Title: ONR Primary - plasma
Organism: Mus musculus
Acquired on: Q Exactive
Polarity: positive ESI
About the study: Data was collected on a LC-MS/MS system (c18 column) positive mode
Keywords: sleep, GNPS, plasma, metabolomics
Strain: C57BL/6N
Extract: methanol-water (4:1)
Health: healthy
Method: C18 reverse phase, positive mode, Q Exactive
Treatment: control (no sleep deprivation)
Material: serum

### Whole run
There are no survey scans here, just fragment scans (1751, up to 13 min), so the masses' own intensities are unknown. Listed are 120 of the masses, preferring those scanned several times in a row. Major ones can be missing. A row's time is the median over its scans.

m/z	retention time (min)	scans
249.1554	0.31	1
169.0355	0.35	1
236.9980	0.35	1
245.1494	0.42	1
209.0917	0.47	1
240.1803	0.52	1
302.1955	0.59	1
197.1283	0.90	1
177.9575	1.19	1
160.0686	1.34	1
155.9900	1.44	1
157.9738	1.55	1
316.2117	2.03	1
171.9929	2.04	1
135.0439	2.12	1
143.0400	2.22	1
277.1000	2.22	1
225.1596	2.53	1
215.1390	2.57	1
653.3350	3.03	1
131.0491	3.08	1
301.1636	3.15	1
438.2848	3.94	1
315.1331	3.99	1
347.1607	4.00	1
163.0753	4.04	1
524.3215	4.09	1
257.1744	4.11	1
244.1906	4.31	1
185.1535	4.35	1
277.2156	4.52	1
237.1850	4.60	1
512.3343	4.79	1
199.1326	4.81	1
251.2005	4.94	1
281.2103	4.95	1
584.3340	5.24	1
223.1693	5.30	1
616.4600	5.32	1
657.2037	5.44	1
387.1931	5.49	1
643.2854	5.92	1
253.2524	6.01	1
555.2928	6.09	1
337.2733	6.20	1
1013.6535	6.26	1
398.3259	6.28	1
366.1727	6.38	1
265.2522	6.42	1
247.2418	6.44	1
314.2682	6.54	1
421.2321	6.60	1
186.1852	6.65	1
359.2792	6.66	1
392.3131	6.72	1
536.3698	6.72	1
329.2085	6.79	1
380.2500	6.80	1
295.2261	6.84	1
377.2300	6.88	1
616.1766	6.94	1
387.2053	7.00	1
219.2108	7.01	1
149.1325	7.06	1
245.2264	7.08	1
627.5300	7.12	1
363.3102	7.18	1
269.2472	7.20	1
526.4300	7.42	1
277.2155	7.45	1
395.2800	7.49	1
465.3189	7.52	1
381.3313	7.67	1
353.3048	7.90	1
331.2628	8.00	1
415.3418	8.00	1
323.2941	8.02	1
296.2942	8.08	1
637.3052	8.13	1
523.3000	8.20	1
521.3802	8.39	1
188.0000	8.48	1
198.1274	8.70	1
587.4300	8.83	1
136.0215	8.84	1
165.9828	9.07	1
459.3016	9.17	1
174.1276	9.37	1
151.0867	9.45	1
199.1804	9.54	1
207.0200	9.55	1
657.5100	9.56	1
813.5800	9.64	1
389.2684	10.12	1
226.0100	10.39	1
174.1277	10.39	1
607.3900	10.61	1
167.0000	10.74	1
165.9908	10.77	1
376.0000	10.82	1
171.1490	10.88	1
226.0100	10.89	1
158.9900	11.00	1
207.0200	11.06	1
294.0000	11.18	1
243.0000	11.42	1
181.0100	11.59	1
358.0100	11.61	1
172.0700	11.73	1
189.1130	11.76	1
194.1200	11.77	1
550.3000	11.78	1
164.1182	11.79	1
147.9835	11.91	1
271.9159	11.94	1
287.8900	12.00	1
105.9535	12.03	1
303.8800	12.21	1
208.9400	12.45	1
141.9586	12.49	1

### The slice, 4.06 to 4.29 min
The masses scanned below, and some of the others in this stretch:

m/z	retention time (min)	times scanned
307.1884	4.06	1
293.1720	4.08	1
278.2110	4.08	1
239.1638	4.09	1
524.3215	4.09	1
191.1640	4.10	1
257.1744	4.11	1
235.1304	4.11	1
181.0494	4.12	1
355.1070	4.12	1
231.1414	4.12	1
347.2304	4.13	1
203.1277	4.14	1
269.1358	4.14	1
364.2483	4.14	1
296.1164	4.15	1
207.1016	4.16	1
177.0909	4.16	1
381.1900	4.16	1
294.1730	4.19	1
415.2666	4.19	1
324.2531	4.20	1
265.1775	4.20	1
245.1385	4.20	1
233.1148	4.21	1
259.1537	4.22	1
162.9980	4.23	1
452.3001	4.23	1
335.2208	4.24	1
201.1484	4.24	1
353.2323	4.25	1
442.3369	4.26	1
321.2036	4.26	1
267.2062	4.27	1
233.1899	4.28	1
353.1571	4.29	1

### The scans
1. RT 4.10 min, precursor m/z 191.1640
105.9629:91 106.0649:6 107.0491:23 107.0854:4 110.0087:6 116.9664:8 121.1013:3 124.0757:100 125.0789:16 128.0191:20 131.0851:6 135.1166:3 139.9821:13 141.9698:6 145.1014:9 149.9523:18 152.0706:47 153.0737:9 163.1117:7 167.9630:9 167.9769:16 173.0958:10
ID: Ion formula probably C10H23O3+. This spectrum alone may not be enough to confirm it. Much of the strong signal is not assigned to this ion.

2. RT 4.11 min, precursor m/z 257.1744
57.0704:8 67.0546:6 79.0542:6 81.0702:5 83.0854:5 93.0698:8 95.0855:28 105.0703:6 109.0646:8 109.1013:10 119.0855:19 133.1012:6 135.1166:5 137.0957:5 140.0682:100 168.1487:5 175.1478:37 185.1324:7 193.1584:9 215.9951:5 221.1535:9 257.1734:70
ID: C14H25O4+; most likely C14H24O4 as [M+H]+. No structure assigned.

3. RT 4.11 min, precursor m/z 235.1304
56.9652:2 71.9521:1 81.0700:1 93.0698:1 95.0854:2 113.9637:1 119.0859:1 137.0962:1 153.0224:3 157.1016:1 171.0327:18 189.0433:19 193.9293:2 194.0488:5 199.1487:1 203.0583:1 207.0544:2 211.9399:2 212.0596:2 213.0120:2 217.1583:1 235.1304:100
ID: Ion formula probably C12H20NaO3+. Another ion of the same compound would help confirm this.

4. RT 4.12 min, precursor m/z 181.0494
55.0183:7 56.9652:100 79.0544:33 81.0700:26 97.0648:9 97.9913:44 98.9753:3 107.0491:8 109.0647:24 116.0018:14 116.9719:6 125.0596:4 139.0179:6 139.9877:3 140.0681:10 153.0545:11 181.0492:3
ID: Ion formula probably C9H9O4+. This spectrum alone may not be enough to confirm it. Much of the strong signal is not assigned to this ion.

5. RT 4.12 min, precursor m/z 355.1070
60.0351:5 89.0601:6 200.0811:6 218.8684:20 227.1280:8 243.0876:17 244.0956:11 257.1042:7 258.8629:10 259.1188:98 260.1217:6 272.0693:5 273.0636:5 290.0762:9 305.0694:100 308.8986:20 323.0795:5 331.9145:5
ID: C14H19N4O5S+; most likely C14H18N4O5S as [M+H]+. No structure assigned. This scan alone may not settle the call.
Annotated peaks:
- m/z 305.0694 C13H13N4O3S+
- m/z 290.0762 C13H12N3O5+
- m/z 272.0693 C10H14N3O4S+
- m/z 259.1188 C13H15N4O2+
- m/z 257.1042 C13H13N4O2+
- m/z 244.0956 C12H12N4O2+•
- m/z 243.0876 C12H11N4O2+
- m/z 227.1280 C12H19O4+
- m/z 200.0811 C11H10N3O+
- m/z 89.0601 C4H9O2+

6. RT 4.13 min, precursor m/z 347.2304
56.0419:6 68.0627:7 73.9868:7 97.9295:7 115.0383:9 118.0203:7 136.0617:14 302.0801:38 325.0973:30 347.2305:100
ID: Fragments with one fitting formula: 136.0617 C5H6N5+, 115.0383 C5H7O3+. Commonly read as 136.0617 (protonated adenine), though other structures fit.

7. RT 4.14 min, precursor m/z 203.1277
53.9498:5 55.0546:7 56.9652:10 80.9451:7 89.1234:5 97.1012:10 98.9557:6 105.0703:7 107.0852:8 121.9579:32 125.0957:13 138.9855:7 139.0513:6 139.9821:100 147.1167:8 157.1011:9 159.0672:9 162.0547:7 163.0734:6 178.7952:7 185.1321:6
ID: Ion formula probably C10H19O4+. This spectrum alone may not be enough to confirm it. Much of the strong signal is not assigned to this ion.

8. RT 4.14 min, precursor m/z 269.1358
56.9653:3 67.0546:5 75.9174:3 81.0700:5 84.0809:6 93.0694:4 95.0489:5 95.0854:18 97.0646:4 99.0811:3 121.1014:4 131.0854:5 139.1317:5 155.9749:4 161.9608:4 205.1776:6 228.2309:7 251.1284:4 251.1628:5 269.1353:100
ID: Fragments with one fitting formula: 131.0854 C10H11+, 97.0646 C6H9O+, 95.0854 C7H11+, 93.0694 C7H9+, 84.0809 C5H10N+, 81.0700 C6H9+, 67.0546 C5H7+. Commonly read as 84.0809 (lysine or pipecolate immonium), though other structures fit.

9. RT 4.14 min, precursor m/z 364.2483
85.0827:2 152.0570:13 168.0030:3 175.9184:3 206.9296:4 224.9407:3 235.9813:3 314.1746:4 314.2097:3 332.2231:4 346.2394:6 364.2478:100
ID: Ion formula probably C21H34NO4+.

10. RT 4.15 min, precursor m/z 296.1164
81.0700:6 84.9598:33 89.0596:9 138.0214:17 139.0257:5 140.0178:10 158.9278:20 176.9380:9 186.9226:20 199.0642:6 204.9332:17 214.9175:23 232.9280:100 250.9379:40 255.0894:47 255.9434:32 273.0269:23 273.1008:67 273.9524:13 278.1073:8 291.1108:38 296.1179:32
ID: Fragments with one fitting formula: 89.0596 C4H9O2+, 81.0700 C6H9+.

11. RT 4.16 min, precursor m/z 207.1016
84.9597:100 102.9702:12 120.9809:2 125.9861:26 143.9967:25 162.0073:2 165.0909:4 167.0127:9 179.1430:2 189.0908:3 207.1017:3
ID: Likely calcium adduct ion: CaC6H19N2O3+.

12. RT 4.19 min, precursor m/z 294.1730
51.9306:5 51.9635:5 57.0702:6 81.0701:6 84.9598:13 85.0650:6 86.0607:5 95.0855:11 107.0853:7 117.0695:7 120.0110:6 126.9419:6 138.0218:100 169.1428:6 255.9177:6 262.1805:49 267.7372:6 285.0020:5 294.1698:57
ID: Fragments with one fitting formula: 117.0695 C9H9+, 107.0853 C8H11+, 95.0855 C7H11+, 85.0650 C5H9O+, 81.0701 C6H9+, 57.0702 C4H9+.

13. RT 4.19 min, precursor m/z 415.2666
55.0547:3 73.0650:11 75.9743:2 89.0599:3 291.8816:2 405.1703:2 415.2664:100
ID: Fragments with one fitting formula: 89.0599 C4H9O2+, 73.0650 C4H9O+, 55.0547 C4H7+. Commonly read as 89.0599 (polyethylene glycol unit), though other structures fit.

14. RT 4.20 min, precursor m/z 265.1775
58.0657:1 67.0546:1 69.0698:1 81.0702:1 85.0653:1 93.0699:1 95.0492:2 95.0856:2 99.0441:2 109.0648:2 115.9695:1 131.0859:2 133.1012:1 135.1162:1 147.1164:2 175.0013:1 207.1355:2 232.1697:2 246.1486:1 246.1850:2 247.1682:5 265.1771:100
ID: Mass differences fit H2O to 247.1682. Fragments with one fitting formula: 147.1164 C11H15+, 135.1162 C10H15+, 99.0441 C5H7O2+, 95.0856 C7H11+, 85.0653 C5H9O+, 81.0702 C6H9+, 69.0698 C5H9+, 67.0546 C5H7+, 58.0657 C3H8N+.

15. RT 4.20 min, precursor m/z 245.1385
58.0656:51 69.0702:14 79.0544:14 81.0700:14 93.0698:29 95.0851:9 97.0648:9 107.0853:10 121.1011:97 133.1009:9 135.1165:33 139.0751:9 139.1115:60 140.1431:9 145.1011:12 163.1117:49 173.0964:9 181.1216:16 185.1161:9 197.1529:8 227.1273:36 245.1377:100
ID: C12H21O5+; most likely C12H20O5 as [M+H]+. No structure assigned.
Annotated peaks:
- m/z 245.1377 C12H21O5+ (precursor)
- m/z 227.1273 C12H19O4+
- m/z 181.1216 C11H17O2+
- m/z 173.0964 C12H13O+
- m/z 163.1117 C11H15O+
- m/z 145.1011 C11H13+
- m/z 139.1115 C9H15O+
- m/z 139.0751 C8H11O2+
- m/z 135.1165 C10H15+
- m/z 133.1009 C10H13+
- m/z 121.1011 C9H13+
- m/z 107.0853 C8H11+
- m/z 97.0648 C6H9O+
- m/z 95.0851 C7H11+
- m/z 93.0698 C7H9+
- m/z 81.0700 C6H9+
- m/z 79.0544 C6H7+
- m/z 69.0702 C5H9+
Possible structures for C12H20O5 [M+H]+ (probability):
- Pandangolide 1a, CC1CCCCCC(O)C(=O)C(O)CC(=O)O1, p=0.09
- 6-[5-(carboxymethyl)oxolan-2-yl]hexanoic acid, O=C(O)CCCCCC1CCC(CC(=O)O)O1, p=0.05
- O=C(O)CCCCCCCC1OC(=O)CC1O, p=0.03
- something else, p=0.83

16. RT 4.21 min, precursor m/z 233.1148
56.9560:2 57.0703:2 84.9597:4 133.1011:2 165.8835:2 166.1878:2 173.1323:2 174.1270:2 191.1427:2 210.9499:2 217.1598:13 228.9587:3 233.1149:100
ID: Ion formula probably C12H18NaO3+. Another ion of the same compound would help confirm this.

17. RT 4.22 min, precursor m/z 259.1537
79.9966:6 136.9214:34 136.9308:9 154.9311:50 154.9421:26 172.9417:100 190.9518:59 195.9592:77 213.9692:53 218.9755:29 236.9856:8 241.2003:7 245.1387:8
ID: Ion formula probably C13H23O5+. This scan alone may not settle the call. Much of the strong signal is not assigned to this ion.

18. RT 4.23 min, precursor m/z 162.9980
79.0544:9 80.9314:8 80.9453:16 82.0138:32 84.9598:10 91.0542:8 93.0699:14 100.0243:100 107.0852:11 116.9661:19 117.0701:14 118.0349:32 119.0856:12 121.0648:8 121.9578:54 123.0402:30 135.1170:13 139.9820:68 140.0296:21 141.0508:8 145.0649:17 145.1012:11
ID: No confident match or formula.

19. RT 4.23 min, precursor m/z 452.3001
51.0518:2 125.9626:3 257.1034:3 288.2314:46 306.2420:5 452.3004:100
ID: Ion formula probably C25H42NO6+.
Annotated peaks:
- m/z 452.3004 C25H42NO6+ (precursor)
- m/z 306.2420 C19H32NO2+
- m/z 288.2314 C19H30NO+

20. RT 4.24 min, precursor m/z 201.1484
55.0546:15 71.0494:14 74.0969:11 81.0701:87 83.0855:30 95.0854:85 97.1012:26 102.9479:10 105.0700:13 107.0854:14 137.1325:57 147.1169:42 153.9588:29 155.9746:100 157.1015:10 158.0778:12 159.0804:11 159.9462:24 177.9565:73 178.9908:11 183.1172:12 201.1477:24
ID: C11H21O3+; most likely C11H20O3 as [M+H]+. No structure assigned.
Annotated peaks:
- m/z 201.1477 C11H21O3+ (precursor)
- m/z 147.1169 C11H15+
- m/z 137.1325 C10H17+
- m/z 107.0854 C8H11+
- m/z 105.0700 C8H9+
- m/z 97.1012 C7H13+
- m/z 95.0854 C7H11+
- m/z 83.0855 C6H11+
- m/z 81.0701 C6H9+
- m/z 71.0494 C4H7O+
- m/z 55.0546 C4H7+

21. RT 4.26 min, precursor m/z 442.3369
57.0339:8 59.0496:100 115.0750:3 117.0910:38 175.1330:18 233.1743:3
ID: Likely PPG (7), CC(O)COC(C)COC(C)COC(C)COC(C)COC(C)COC(C)CO (C21H44O8, [M+NH4]+). Likely class: Organooxygen compounds.
Annotated peaks:
- m/z 175.1330 C9H19O3+
- m/z 117.0910 C6H13O2+
- m/z 59.0496 C3H7O+
- m/z 57.0339 C3H5O+
Possible structures for C21H44O8 [M+NH4]+ (probability):
- PPG (7), CC(O)COC(C)COC(C)COC(C)COC(C)COC(C)COC(C)CO, p=0.86
- CC(O)COCC(C)OCC(C)OCC(C)OCC(C)OCC(C)OCC(C)O, p=0.03
- something else, p=0.11

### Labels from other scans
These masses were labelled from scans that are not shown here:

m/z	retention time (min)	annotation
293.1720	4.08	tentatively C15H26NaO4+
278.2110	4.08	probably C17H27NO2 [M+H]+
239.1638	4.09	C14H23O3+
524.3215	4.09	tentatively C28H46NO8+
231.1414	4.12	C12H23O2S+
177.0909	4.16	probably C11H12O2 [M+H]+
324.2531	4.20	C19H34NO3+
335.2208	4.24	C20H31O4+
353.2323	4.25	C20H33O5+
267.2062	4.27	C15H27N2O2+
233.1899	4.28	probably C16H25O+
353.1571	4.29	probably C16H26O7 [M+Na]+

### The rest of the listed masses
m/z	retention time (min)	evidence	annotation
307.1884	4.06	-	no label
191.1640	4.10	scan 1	tentatively C10H23O3+ (the spectrum may be mixed)
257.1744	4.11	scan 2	probably C14H24O4 [M+H]+
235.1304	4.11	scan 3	tentatively C12H20NaO3+
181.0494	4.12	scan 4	tentatively C9H9O4+ (the spectrum may be mixed)
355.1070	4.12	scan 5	probably C14H18N4O5S [M+H]+
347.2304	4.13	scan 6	no label
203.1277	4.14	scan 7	tentatively C10H19O4+ (the spectrum may be mixed)
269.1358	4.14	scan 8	no label
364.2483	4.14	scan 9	tentatively C21H34NO4+
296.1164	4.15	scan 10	no label
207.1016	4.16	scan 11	probably a calcium adduct ion
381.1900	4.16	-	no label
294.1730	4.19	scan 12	no label
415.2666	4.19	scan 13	no label
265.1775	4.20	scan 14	no label
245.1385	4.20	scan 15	probably C12H20O5 [M+H]+
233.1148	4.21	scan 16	tentatively C12H18NaO3+
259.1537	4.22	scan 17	tentatively C13H23O5+ (the spectrum may be mixed)
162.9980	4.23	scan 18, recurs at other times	no label (perhaps background, or a peak's tail)
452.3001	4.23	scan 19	tentatively C25H42NO6+
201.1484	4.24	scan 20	probably C11H20O3 [M+H]+
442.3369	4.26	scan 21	likely PPG (7), C21H44O8 [M+NH4]+, usually a lab contaminant
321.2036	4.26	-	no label